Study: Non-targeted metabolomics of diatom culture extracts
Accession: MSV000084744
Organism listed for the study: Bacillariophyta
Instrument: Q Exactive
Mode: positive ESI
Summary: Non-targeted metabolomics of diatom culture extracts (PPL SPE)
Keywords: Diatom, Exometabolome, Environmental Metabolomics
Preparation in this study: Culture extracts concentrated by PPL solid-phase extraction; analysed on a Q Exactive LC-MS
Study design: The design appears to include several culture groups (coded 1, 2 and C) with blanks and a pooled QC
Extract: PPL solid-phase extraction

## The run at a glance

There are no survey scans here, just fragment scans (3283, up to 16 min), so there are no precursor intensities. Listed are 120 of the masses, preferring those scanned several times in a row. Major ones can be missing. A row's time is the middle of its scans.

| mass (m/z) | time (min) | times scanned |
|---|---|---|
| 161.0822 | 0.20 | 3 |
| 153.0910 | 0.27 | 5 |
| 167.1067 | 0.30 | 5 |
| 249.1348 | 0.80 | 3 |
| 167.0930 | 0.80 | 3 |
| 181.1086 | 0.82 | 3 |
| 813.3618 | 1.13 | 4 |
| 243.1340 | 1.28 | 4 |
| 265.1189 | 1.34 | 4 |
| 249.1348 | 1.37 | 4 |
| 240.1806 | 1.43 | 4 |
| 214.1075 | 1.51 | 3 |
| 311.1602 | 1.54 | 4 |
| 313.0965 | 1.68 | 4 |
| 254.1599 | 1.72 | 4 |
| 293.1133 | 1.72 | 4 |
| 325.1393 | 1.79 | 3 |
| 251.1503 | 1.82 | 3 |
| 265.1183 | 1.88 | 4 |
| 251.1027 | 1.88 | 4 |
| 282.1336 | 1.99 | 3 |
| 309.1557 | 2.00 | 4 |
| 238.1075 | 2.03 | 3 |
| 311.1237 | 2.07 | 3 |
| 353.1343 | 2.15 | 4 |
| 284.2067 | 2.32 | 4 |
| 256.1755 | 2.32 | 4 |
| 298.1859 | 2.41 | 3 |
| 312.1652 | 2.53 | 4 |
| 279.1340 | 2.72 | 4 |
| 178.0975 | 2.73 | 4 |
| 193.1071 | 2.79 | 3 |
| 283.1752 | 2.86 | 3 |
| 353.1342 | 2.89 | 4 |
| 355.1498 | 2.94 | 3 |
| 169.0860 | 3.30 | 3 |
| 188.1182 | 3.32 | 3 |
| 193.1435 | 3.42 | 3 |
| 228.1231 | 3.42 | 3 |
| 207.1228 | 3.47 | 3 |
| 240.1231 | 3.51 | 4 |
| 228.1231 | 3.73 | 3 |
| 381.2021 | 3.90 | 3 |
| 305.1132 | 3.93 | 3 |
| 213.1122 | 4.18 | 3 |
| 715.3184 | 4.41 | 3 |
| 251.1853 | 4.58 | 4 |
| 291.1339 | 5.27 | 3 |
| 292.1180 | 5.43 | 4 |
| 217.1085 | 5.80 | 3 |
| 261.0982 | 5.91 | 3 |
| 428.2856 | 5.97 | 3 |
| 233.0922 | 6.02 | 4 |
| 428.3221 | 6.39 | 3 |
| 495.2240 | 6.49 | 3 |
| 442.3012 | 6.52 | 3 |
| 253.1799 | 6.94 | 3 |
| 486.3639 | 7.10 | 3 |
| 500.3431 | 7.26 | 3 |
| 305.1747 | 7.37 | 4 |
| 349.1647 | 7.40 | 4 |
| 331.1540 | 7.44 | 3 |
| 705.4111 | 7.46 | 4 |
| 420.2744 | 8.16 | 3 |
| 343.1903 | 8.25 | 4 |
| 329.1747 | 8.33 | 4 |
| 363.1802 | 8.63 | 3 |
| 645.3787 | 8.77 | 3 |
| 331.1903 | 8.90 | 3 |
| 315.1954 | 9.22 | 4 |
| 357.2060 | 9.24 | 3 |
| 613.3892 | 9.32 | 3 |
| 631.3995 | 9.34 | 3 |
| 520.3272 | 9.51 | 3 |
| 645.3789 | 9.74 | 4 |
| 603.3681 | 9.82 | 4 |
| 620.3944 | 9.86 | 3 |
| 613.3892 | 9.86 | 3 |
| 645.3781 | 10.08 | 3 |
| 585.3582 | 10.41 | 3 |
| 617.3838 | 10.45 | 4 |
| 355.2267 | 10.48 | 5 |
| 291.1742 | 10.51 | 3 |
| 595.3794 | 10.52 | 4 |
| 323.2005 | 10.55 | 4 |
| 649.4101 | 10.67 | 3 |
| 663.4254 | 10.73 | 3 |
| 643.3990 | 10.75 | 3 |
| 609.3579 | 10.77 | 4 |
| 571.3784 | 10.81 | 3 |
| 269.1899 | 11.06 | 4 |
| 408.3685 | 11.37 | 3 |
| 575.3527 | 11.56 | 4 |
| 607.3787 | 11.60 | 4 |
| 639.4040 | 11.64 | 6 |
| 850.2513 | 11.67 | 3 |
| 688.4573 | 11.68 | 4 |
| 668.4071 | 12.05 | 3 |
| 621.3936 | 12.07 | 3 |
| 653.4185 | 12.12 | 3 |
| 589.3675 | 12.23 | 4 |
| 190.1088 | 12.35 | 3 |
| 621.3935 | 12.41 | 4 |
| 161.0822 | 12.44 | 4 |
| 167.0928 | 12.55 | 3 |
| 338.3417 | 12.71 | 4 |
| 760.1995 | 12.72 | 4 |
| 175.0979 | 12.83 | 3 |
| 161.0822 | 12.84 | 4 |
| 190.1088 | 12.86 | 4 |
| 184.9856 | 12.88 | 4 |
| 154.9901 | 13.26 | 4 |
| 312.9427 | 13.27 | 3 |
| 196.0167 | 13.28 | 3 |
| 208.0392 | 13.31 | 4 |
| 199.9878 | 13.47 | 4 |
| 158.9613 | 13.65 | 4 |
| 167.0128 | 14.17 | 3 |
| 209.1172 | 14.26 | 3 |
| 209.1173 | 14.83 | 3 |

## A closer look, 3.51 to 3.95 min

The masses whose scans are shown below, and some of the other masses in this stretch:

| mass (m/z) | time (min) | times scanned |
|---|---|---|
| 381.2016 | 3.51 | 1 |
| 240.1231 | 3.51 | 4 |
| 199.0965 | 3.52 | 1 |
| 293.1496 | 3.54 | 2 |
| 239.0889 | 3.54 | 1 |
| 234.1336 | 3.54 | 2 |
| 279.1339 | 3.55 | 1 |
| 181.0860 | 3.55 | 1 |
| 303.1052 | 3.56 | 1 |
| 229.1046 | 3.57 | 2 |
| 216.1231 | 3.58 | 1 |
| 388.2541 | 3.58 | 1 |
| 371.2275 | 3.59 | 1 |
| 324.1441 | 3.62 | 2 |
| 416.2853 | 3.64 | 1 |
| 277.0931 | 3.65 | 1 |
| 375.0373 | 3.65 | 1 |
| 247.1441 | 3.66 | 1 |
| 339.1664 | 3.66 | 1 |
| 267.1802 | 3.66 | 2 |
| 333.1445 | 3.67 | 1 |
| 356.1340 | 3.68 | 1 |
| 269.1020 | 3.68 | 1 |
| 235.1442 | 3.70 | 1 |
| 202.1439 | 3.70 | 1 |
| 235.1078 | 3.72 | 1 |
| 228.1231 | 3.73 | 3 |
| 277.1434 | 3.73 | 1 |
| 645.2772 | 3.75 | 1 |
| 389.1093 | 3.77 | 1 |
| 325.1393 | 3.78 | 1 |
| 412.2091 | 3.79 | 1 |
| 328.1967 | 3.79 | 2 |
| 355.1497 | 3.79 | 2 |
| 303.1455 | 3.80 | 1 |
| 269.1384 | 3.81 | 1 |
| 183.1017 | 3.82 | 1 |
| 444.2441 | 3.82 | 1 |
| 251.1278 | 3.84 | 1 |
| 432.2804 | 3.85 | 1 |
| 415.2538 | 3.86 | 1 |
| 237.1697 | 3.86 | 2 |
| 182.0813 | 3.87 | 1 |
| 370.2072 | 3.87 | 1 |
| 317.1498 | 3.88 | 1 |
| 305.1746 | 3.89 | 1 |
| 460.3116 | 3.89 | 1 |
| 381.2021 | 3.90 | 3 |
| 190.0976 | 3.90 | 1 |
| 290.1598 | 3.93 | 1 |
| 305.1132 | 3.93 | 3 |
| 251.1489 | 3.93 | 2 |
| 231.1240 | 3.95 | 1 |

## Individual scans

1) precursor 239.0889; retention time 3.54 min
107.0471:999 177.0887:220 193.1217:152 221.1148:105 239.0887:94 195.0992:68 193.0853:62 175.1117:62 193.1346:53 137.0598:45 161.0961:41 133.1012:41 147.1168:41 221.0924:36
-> Ion C10H16NaO5+, likely [M+Na]+ of C10H16O5; structure open.
Peak assignments: m/z 107.0471 C5H8NaO+ | m/z 137.0598 C8H9O2+ | m/z 177.0887 C9H14NaO2+ | m/z 195.0992 C9H16NaO3+ | m/z 239.0887 C10H16NaO5+ precursor

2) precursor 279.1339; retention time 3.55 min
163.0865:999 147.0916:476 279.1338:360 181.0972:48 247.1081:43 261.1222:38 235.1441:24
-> Ion C14H19N2O4+, likely [M+H]+ of C14H18N2O4; structure open. Likely class: Nucleoside and nucleotide analogues.
Possible structures for C14H18N2O4 [M+H]+ (probability): alpha-ribazole, Cc1cc2ncn(C3OC(CO)C(O)C3O)c2cc1C 40% | not listed 60%
Peak assignments: m/z 147.0916 C9H11N2+ | m/z 163.0865 C9H11N2O+ | m/z 181.0972 C9H13N2O2+ | m/z 247.1081 C13H15N2O3+ | m/z 279.1338 C14H19N2O4+ precursor

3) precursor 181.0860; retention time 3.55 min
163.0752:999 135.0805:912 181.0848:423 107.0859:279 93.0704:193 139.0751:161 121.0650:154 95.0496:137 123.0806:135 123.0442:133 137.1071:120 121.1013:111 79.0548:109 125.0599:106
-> Composition C10H13O3+; not identified further.
Peak assignments: m/z 79.0548 C6H7+ | m/z 93.0704 C7H9+ | m/z 95.0496 C6H7O+ | m/z 107.0859 C8H11+ | m/z 121.0650 C8H9O+ | m/z 123.0442 C7H7O2+ | m/z 125.0599 C7H9O2+ | m/z 139.0751 C8H11O2+ | m/z 163.0752 C10H11O2+ | m/z 181.0848 C10H13O3+ precursor

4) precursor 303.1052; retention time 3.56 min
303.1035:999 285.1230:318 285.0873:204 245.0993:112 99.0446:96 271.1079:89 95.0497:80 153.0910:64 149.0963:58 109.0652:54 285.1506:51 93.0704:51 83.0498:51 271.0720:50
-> Best ion formula, uncertain: C11H20NaO8+. A better scan would help confirm this.
Peak assignments: m/z 83.0498 C5H7O+ | m/z 93.0704 C7H9+ | m/z 95.0497 C6H7O+ | m/z 99.0446 C5H7O2+ | m/z 109.0652 C7H9O+ | m/z 153.0910 C9H13O2+ | m/z 245.0993 C9H18NaO6+ | m/z 303.1035 C11H20NaO8+ precursor

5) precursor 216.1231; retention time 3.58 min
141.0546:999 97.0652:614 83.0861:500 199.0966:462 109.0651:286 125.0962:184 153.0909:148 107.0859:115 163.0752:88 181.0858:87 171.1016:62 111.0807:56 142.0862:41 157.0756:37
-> Ion C10H18NO4+, likely [M+NH4]+ of C10H14O4; structure open.
Peak assignments: m/z 83.0861 C6H11+ | m/z 97.0652 C6H9O+ | m/z 107.0859 C8H11+ | m/z 109.0651 C7H9O+ | m/z 111.0807 C7H11O+ | m/z 125.0962 C8H13O+ | m/z 141.0546 C7H9O3+ | m/z 153.0909 C9H13O2+ | m/z 163.0752 C10H11O2+ | m/z 171.1016 C9H15O3+ | m/z 181.0858 C10H13O3+ | m/z 199.0966 C10H15O4+

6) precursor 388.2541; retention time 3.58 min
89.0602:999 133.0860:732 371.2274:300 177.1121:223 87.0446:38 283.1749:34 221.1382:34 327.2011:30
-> Octaethylene glycol, OCCOCCOCCOCCOCCOCCOCCOCCO; C16H34O9, [M+NH4]+. No standard was run. Likely class: Organooxygen compounds.
Possible structures for C16H34O9 [M+NH4]+ (probability): Octaethylene glycol, OCCOCCOCCOCCOCCOCCOCCOCCO 92% | not listed 8%
Peak assignments: m/z 89.0602 C4H9O2+ from *CCOCCO | m/z 177.1121 C8H17O4+ from *CCOCCOCCOCCO | m/z 371.2274 C16H35O9+

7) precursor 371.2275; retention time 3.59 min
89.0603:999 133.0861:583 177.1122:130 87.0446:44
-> Elutes with scan 6, and the two masses fit one molecule, C16H34O9, as [M+NH4]+ there and [M+H]+ here. The ion is then C16H35O9+.
Peak assignments: m/z 87.0446 C4H7O2+ | m/z 89.0603 C4H9O2+ | m/z 177.1122 C8H17O4+

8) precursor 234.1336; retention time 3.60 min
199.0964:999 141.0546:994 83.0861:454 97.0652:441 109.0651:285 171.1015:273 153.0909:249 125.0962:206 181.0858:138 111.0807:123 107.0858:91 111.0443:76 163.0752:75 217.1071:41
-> Appears at about the same time as scan 1, and together they fit one molecule, C10H16O5, as [M+Na]+ there and [M+NH4]+ here. The ion is then C10H20NO5+.
Peak assignments: m/z 83.0861 C6H11+ | m/z 97.0652 C6H9O+ | m/z 107.0858 C8H11+ | m/z 109.0651 C7H9O+ | m/z 111.0443 C6H7O2+ | m/z 111.0807 C7H11O+ | m/z 125.0962 C8H13O+ | m/z 141.0546 C7H9O3+ | m/z 153.0909 C9H13O2+ | m/z 163.0752 C10H11O2+ | m/z 171.1015 C9H15O3+ | m/z 181.0858 C10H13O3+ | m/z 199.0964 C10H15O4+ | m/z 217.1071 C10H17O5+

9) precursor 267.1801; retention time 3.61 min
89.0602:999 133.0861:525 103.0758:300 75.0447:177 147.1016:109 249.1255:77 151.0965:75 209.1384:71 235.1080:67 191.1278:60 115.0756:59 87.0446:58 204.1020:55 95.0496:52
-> Ion C12H27O6+, likely [M+H]+ of C12H26O6; structure open.
Peak assignments: m/z 75.0447 C3H7O2+ | m/z 87.0446 C4H7O2+ | m/z 89.0602 C4H9O2+ | m/z 95.0496 C6H7O+ | m/z 103.0758 C5H11O2+ | m/z 115.0756 C6H11O2+ | m/z 147.1016 C7H15O3+ | m/z 151.0965 C6H15O4+ | m/z 191.1278 C9H19O4+ | m/z 209.1384 C9H21O5+

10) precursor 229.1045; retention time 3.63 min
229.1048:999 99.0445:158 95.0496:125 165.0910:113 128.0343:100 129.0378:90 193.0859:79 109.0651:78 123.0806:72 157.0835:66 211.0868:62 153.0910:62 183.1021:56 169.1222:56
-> Best ion formula, uncertain: C9H18NaO5+. Another ion of the same compound would help confirm this.
Peak assignments: m/z 95.0496 C6H7O+ | m/z 99.0445 C5H7O2+ | m/z 109.0651 C7H9O+ | m/z 153.0910 C9H13O2+ | m/z 157.0835 C6H14NaO3+ | m/z 229.1048 C9H18NaO5+ precursor

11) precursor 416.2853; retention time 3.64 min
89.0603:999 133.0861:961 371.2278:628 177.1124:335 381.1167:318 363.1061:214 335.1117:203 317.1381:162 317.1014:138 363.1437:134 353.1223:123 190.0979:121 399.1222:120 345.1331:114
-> Ion C18H42NO9+, likely [M+NH4]+ of C18H38O9; structure open. Likely class: Organooxygen compounds.
Peak assignments: m/z 89.0603 C4H9O2+ | m/z 177.1124 C8H17O4+ | m/z 371.2278 C16H35O9+

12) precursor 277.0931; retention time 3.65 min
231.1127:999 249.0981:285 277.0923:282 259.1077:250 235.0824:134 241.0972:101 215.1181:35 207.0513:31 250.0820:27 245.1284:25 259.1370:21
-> Neutral losses: CO to 249.0981, C2H2O to 235.0824.

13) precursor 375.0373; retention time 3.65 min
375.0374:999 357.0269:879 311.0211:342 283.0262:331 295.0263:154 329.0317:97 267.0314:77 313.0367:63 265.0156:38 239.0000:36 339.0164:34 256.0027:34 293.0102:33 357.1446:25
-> Neutral losses: H2O to 357.0269, CH2O2 to 329.0317, CH2O2 + H2O to 311.0211.

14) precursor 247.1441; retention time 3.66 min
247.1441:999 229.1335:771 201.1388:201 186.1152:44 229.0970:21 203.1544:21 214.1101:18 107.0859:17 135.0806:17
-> Composition C14H19N2O2+; not identified further.
Peak assignments: m/z 201.1388 C13H17N2+ | m/z 229.1335 C14H17N2O+ | m/z 247.1441 C14H19N2O2+ precursor

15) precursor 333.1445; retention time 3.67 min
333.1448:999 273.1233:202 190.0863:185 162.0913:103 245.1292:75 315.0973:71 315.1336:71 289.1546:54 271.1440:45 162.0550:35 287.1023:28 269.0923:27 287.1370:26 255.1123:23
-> Best ion formula, uncertain: C17H21N2O5+.
Peak assignments: m/z 162.0550 C9H8NO2+ | m/z 162.0913 C10H12NO+ | m/z 190.0863 C11H12NO2+ | m/z 245.1292 C14H17N2O2+ | m/z 255.1123 C15H15N2O2+ | m/z 269.0923 C15H13N2O3+ | m/z 271.1440 C16H19N2O2+ | m/z 273.1233 C15H17N2O3+ | m/z 287.1023 C15H15N2O4+ | m/z 289.1546 C16H21N2O3+ | m/z 315.1336 C17H19N2O4+ | m/z 333.1448 C17H21N2O5+ precursor

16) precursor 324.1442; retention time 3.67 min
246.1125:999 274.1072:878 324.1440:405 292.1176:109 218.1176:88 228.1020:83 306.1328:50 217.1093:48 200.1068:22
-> Ion C16H22NO6+, likely [M+H]+ of C16H21NO6; structure open.
Peak assignments: m/z 218.1176 C13H16NO2+ | m/z 228.1020 C14H14NO2+ | m/z 246.1125 C14H16NO3+ | m/z 274.1072 C15H16NO4+ | m/z 292.1176 C15H18NO5+ | m/z 324.1440 C16H22NO6+ precursor

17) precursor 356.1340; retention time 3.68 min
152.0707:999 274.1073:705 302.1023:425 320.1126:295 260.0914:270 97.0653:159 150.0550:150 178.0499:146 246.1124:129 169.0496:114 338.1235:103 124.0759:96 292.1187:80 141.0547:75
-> Composition C16H22NO8+; not identified further.
Peak assignments: m/z 97.0653 C6H9O+ | m/z 124.0759 C7H10NO+ | m/z 141.0547 C7H9O3+ | m/z 150.0550 C8H8NO2+ | m/z 152.0707 C8H10NO2+ | m/z 169.0496 C8H9O4+ | m/z 178.0499 C9H8NO3+ | m/z 246.1124 C14H16NO3+ | m/z 260.0914 C14H14NO4+ | m/z 274.1073 C15H16NO4+ | m/z 292.1187 C15H18NO5+ | m/z 302.1023 C16H16NO5+ | m/z 320.1126 C16H18NO6+ | m/z 338.1235 C16H20NO7+

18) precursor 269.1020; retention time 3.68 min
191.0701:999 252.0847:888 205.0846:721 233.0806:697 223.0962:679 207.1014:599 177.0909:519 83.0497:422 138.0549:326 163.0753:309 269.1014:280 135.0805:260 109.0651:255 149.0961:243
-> Ion C13H17O6+, likely [M+H]+ of C13H16O6; structure open.
Possible structures for C13H16O6 [M+H]+ (probability): CC1C(=O)OC(=O)CC1CC1(C)CC(=O)OC(=O)C1 6% | Botryolide C, CC1CC2OC2C=CC2(CC(=O)O1)CC(O)C(=O)O2 6% | not listed 88%
Peak assignments: m/z 83.0497 C5H7O+ | m/z 109.0651 C7H9O+ | m/z 163.0753 C10H11O2+ | m/z 177.0909 C11H13O2+ | m/z 191.0701 C11H11O3+ | m/z 207.1014 C12H15O3+ | m/z 223.0962 C12H15O4+ | m/z 233.0806 C13H13O4+ | m/z 269.1014 C13H17O6+ precursor

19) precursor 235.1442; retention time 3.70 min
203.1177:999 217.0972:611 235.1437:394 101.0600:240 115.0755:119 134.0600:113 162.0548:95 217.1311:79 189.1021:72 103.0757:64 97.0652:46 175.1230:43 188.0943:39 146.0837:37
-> Composition C13H19N2O2+; not identified further.
Peak assignments: m/z 97.0652 C6H9O+ | m/z 101.0600 C5H9O2+ | m/z 103.0757 C5H11O2+ | m/z 115.0755 C6H11O2+ | m/z 134.0600 C8H8NO+ | m/z 162.0548 C9H8NO2+ | m/z 175.1230 C11H15N2+ | m/z 189.1021 C11H13N2O+ | m/z 203.1177 C12H15N2O+ | m/z 235.1437 C13H19N2O2+ precursor

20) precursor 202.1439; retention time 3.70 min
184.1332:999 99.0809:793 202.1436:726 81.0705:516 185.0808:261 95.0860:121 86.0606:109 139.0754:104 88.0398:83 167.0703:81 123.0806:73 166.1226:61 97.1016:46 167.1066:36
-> Composition C10H20NO3+; not identified further.
Peak assignments: m/z 81.0705 C6H9+ | m/z 86.0606 C4H8NO+ | m/z 88.0398 C3H6NO2+ | m/z 95.0860 C7H11+ | m/z 97.1016 C7H13+ | m/z 99.0809 C6H11O+ | m/z 139.0754 C8H11O2+ | m/z 166.1226 C10H16NO+ | m/z 184.1332 C10H18NO2+ | m/z 202.1436 C10H20NO3+ precursor

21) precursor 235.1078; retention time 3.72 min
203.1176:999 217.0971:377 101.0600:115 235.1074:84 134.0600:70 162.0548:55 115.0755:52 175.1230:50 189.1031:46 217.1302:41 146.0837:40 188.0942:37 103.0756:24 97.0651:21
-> Composition C12H15N2O3+; not identified further.

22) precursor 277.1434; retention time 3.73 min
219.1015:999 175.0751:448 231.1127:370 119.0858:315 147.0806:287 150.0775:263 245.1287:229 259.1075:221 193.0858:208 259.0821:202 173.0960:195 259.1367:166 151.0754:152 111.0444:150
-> By mass alone: 119.0858 C9H11+, 111.0444 C6H7O2+.

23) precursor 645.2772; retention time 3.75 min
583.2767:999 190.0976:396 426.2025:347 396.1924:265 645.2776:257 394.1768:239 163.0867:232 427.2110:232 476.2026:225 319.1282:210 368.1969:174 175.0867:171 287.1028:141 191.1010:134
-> Formula candidates: C31H41N4O11+ 0.48.

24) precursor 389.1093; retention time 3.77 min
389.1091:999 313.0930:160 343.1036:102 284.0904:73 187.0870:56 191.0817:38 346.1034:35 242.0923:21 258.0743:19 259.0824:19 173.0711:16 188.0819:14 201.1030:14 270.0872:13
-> Formula candidates: C17H17N4O7+ 0.77. Top candidate: [M+H]+ of C17H16N4O7. Assuming C17H17N4O7+: fragments: 346.1034 C16H16N3O6+, 343.1036 C16H15N4O5+, 313.0930 C15H13N4O4+, 270.0872 C14H12N3O3+, 242.0923 C13H12N3O2+, 201.1030 C12H13N2O+, 191.0817 C10H11N2O2+, 188.0819 C10H10N3O+, 187.0870 C11H11N2O+, 173.0711 C10H9N2O+. Neutral losses: HNCO to 346.1034, CH2O2 to 343.1036.

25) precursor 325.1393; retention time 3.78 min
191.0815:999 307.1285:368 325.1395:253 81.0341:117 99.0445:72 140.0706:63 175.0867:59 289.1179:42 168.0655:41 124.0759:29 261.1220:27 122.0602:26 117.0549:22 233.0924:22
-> [M+H]+ of C15H20N2O6, probably Quinoxalinedione + 2Methyl +, Cc1cc2[nH]c(=O)c(=O)n(CC(O)C(O)C(O)CO)c2cc1C. Likely class: Diazanaphthalenes.
Possible structures for C15H20N2O6 [M+H]+ (probability): Quinoxalinedione + 2Methyl +, Cc1cc2[nH]c(=O)c(=O)n(CC(O)C(O)C(O)CO)c2cc1C 82% | not listed 18%
Peak assignments: m/z 81.0341 C5H5O+ | m/z 99.0445 C5H7O2+ | m/z 140.0706 C7H10NO2+ | m/z 168.0655 C8H10NO3+ | m/z 175.0867 C10H11N2O+ | m/z 191.0815 C10H11N2O2+ from *n1c(=O)c(=O)[nH]c2cc(C)c(C)cc21 | m/z 289.1179 C15H17N2O4+ | m/z 307.1285 C15H19N2O5+ | m/z 325.1395 C15H21N2O6+ precursor

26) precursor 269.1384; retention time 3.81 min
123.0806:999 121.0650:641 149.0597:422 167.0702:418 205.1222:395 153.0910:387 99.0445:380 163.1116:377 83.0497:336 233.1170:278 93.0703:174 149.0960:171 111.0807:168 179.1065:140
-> Composition C14H21O5+; not identified further.
Peak assignments: m/z 83.0497 C5H7O+ | m/z 93.0703 C7H9+ | m/z 99.0445 C5H7O2+ | m/z 111.0807 C7H11O+ | m/z 121.0650 C8H9O+ | m/z 149.0597 C9H9O2+ | m/z 153.0910 C9H13O2+ | m/z 163.1116 C11H15O+ | m/z 167.0702 C9H11O3+ | m/z 179.1065 C11H15O2+ | m/z 205.1222 C13H17O2+ | m/z 233.1170 C14H17O3+

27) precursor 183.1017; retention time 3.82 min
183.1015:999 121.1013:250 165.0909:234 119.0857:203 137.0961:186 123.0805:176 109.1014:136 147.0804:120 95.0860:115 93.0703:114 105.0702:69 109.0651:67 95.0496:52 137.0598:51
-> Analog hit: Loliolide | CC1(C)CC(O)CC2(C)OC(=O)C=C12 | [M+H]+ | delta -14.0157 | -CH2. 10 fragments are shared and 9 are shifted. That gives C10H14O3 ([M+H]+). Most simply one CH2 fewer (demethylated form or lower homolog), position undetermined. The formula is firmer than the structure.
Peak assignments: m/z 93.0703 C7H9+ | m/z 95.0496 C6H7O+ | m/z 95.0860 C7H11+ | m/z 105.0702 C8H9+ | m/z 109.0651 C7H9O+ | m/z 109.1014 C8H13+ | m/z 119.0857 C9H11+ | m/z 137.0598 C8H9O2+ | m/z 137.0961 C9H13O+ | m/z 147.0804 C10H11O+ | m/z 165.0909 C10H13O2+ | m/z 183.1015 C10H15O3+ precursor

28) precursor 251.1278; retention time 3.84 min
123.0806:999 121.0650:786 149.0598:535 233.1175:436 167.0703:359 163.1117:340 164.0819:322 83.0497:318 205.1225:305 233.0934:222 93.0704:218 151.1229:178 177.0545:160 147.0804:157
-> Ion C14H19O4+, likely [M+H]+ of C14H18O4; structure open.
Peak assignments: m/z 83.0497 C5H7O+ | m/z 93.0704 C7H9+ | m/z 121.0650 C8H9O+ | m/z 147.0804 C10H11O+ | m/z 149.0598 C9H9O2+ | m/z 163.1117 C11H15O+ | m/z 167.0703 C9H11O3+ | m/z 177.0545 C10H9O3+ | m/z 205.1225 C13H17O2+ | m/z 233.1175 C14H17O3+

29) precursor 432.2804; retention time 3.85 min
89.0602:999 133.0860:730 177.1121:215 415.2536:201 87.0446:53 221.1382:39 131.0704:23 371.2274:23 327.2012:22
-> [M+NH4]+ of C18H38O10, probably Nonaethylene glycol, OCCOCCOCCOCCOCCOCCOCCOCCOCCO. Likely class: Organooxygen compounds.
Possible structures for C18H38O10 [M+NH4]+ (probability): Nonaethylene glycol, OCCOCCOCCOCCOCCOCCOCCOCCOCCO 88% | not listed 12%
Peak assignments: m/z 87.0446 C4H7O2+ | m/z 89.0602 C4H9O2+ from *CCOCCO | m/z 177.1121 C8H17O4+ from *CCOCCOCCOCCO | m/z 415.2536 C18H39O10+

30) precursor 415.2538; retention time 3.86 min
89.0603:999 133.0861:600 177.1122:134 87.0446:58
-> Elutes with scan 29, and together they fit one molecule, C18H38O10, as [M+NH4]+ there and [M+H]+ here. Tentative: Nonaethylene glycol (C18H38O10, [M+H]+), OCCOCCOCCOCCOCCOCCOCCOCCOCCO, or a close isomer. (Organic oxygen compounds / Organooxygen compounds).
Peak assignments: m/z 87.0446 C4H7O2+ | m/z 89.0603 C4H9O2+ | m/z 177.1122 C8H17O4+

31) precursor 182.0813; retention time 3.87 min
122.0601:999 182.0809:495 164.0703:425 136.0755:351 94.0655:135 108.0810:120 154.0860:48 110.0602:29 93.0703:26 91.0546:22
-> Composition C9H12NO3+; not identified further.
Peak assignments: m/z 94.0655 C6H8N+ | m/z 108.0810 C7H10N+ | m/z 122.0601 C7H8NO+ | m/z 136.0755 C8H10NO+ | m/z 154.0860 C8H12NO2+ | m/z 164.0703 C9H10NO2+ | m/z 182.0809 C9H12NO3+ precursor

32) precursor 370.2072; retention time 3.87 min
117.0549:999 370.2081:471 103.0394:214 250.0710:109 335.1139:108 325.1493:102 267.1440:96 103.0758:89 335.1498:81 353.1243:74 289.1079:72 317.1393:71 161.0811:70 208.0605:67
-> Ion C15H32NO9+, likely [M+NH4]+ of C15H28O9; structure open. Likely class: Carboxylic acids and derivatives.
Possible structures for C15H28O9 [M+NH4]+ (probability): COC(=O)CCOCCOCCOCCOCCOCC(=O)OC 22% | COC(=O)CCOCCOCCOCCOCCOCCC(=O)O 8% | not listed 70%
Peak assignments: m/z 103.0394 C4H7O3+ | m/z 103.0758 C5H11O2+ | m/z 117.0549 C5H9O3+ | m/z 161.0811 C7H13O4+ | m/z 267.1440 C11H23O7+ | m/z 325.1493 C13H25O9+ | m/z 370.2081 C15H32NO9+ precursor

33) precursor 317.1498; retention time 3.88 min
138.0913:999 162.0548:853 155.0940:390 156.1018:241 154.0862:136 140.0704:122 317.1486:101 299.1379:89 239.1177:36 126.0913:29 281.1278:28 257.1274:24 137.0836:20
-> Composition C17H21N2O4+; not identified further.
Peak assignments: m/z 138.0913 C8H12NO+ | m/z 140.0704 C7H10NO2+ | m/z 154.0862 C8H12NO2+ | m/z 156.1018 C8H14NO2+ | m/z 162.0548 C9H8NO2+ | m/z 317.1486 C17H21N2O4+ precursor

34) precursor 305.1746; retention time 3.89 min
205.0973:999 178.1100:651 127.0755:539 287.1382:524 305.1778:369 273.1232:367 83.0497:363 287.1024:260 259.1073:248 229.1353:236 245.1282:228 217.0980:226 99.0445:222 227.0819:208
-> Best ion formula, uncertain: C18H25O4+. A better scan would help confirm this.

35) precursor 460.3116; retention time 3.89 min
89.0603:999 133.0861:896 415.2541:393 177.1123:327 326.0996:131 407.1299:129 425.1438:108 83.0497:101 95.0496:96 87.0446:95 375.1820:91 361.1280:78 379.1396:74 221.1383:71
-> Ion C20H46NO10+, likely [M+NH4]+ of C20H42O10; structure open. Likely class: Organooxygen compounds.
Peak assignments: m/z 83.0497 C5H7O+ | m/z 87.0446 C4H7O2+ | m/z 89.0603 C4H9O2+ | m/z 95.0496 C6H7O+ | m/z 177.1123 C8H17O4+ | m/z 221.1383 C10H21O5+ | m/z 415.2541 C18H39O10+

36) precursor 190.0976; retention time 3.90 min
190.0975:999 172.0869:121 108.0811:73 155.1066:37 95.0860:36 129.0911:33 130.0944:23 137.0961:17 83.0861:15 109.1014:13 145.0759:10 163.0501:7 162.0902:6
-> Composition C10H12N3O+; not identified further.
Peak assignments: m/z 95.0860 C7H11+ | m/z 108.0811 C7H10N+ | m/z 145.0759 C9H9N2+ | m/z 172.0869 C10H10N3+ | m/z 190.0975 C10H12N3O+ precursor

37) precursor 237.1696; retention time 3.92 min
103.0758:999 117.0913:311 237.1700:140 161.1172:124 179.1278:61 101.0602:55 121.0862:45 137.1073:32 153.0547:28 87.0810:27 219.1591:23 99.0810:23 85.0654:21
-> Ion C11H25O5+, likely [M+H]+ of C11H24O5; structure open. Likely class: Organooxygen compounds.
Possible structures for C11H24O5 [M+H]+ (probability): CC(O)COC(C)COC(C)COCCO 29% | CC(CO)OCC(C)OCC(C)OCCO (in silico) 6% | not listed 65%
Peak assignments: m/z 101.0602 C5H9O2+ | m/z 103.0758 C5H11O2+ | m/z 117.0913 C6H13O2+ | m/z 161.1172 C8H17O3+ | m/z 179.1278 C8H19O4+ | m/z 237.1700 C11H25O5+ precursor

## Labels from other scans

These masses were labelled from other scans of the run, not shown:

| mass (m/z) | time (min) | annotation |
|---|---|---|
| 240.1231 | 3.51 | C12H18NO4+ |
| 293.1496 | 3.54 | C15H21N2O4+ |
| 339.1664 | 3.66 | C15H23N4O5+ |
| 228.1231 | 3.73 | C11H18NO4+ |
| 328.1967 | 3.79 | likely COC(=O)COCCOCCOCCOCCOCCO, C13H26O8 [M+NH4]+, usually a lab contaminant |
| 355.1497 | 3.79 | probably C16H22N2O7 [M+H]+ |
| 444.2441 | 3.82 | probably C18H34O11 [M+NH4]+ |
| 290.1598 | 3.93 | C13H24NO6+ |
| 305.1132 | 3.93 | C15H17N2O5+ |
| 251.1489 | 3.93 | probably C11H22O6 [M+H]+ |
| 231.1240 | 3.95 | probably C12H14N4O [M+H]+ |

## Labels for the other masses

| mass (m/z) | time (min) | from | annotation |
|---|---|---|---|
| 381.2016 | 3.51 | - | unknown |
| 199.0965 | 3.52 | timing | probably [M+H-H2O]+ of the molecule that gives 234.1336 (C10H16O5) |
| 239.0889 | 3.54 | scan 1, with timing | probably [M+Na]+ of the molecule that gives 234.1336 (C10H16O5) |
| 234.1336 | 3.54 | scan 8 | probably C10H16O5 [M+NH4]+ |
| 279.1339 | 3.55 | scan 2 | probably C14H18N2O4 [M+H]+ |
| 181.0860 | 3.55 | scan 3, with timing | probably [M+H-2H2O]+ of the molecule that gives 234.1336 (C10H16O5) |
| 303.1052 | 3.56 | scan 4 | tentatively C11H20NaO8+ |
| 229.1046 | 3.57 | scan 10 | tentatively C9H18NaO5+ |
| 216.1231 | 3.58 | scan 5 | probably C10H14O4 [M+NH4]+ |
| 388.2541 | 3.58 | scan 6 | Octaethylene glycol, C16H34O9 [M+NH4]+, usually a lab contaminant |
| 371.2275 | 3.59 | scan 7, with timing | probably [M+H]+ of the molecule that gives 388.2541 (Octaethylene glycol), usually a lab contaminant |
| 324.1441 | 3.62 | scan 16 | probably C16H21NO6 [M+H]+ |
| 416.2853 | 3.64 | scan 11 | probably C18H38O9 [M+NH4]+ |
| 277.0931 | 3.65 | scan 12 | unknown |
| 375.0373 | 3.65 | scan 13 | unknown |
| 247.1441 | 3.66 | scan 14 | C14H19N2O2+ |
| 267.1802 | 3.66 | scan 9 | probably C12H26O6 [M+H]+ |
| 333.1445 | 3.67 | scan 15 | tentatively C17H21N2O5+ |
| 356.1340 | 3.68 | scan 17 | C16H22NO8+ |
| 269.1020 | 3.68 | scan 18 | probably C13H16O6 [M+H]+ |
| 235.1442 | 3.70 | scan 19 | C13H19N2O2+ |
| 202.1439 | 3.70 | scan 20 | C10H20NO3+ |
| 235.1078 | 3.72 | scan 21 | probably C12H15N2O3+ |
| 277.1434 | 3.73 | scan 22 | unknown |
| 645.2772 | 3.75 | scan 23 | unknown |
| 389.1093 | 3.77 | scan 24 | unknown |
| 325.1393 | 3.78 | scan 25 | likely Quinoxalinedione + 2Methyl +, C15H20N2O6 [M+H]+ |
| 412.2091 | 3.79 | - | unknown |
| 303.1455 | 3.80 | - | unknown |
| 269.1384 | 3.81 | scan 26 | C14H21O5+ |
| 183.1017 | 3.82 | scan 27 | probably C10H14O3 [M+H]+ |
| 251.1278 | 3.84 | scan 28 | probably C14H18O4 [M+H]+ |
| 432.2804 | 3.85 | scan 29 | likely Nonaethylene glycol, C18H38O10 [M+NH4]+, usually a lab contaminant |
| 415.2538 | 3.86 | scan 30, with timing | probably [M+H]+ of the molecule that gives 432.2804 (likely Nonaethylene glycol), usually a lab contaminant |
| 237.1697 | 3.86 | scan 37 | probably C11H24O5 [M+H]+ |
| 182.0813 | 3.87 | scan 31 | C9H12NO3+ |
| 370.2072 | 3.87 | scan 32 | probably C15H28O9 [M+NH4]+ |
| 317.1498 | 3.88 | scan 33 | C17H21N2O4+ |
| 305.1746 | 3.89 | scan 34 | tentatively C18H25O4+ |
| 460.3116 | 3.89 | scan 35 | probably C20H42O10 [M+NH4]+ |
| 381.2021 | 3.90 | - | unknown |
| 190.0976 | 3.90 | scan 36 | C10H12N3O+ |

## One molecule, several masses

- At 3.54 min, 4 masses probably come from one molecule, C10H16O5: 234.1336 [M+NH4]+, 239.0889 [M+Na]+, 199.0965 [M+H-H2O]+ and 181.0860 [M+H-2H2O]+.
- At 3.58 min, 2 masses probably come from one molecule, Octaethylene glycol (C16H34O9), usually a lab contaminant: 388.2541 [M+NH4]+ and 371.2275 [M+H]+.
- At 3.85 min, 2 masses probably come from one molecule, likely Nonaethylene glycol (C18H38O10), usually a lab contaminant: 432.2804 [M+NH4]+ and 415.2538 [M+H]+.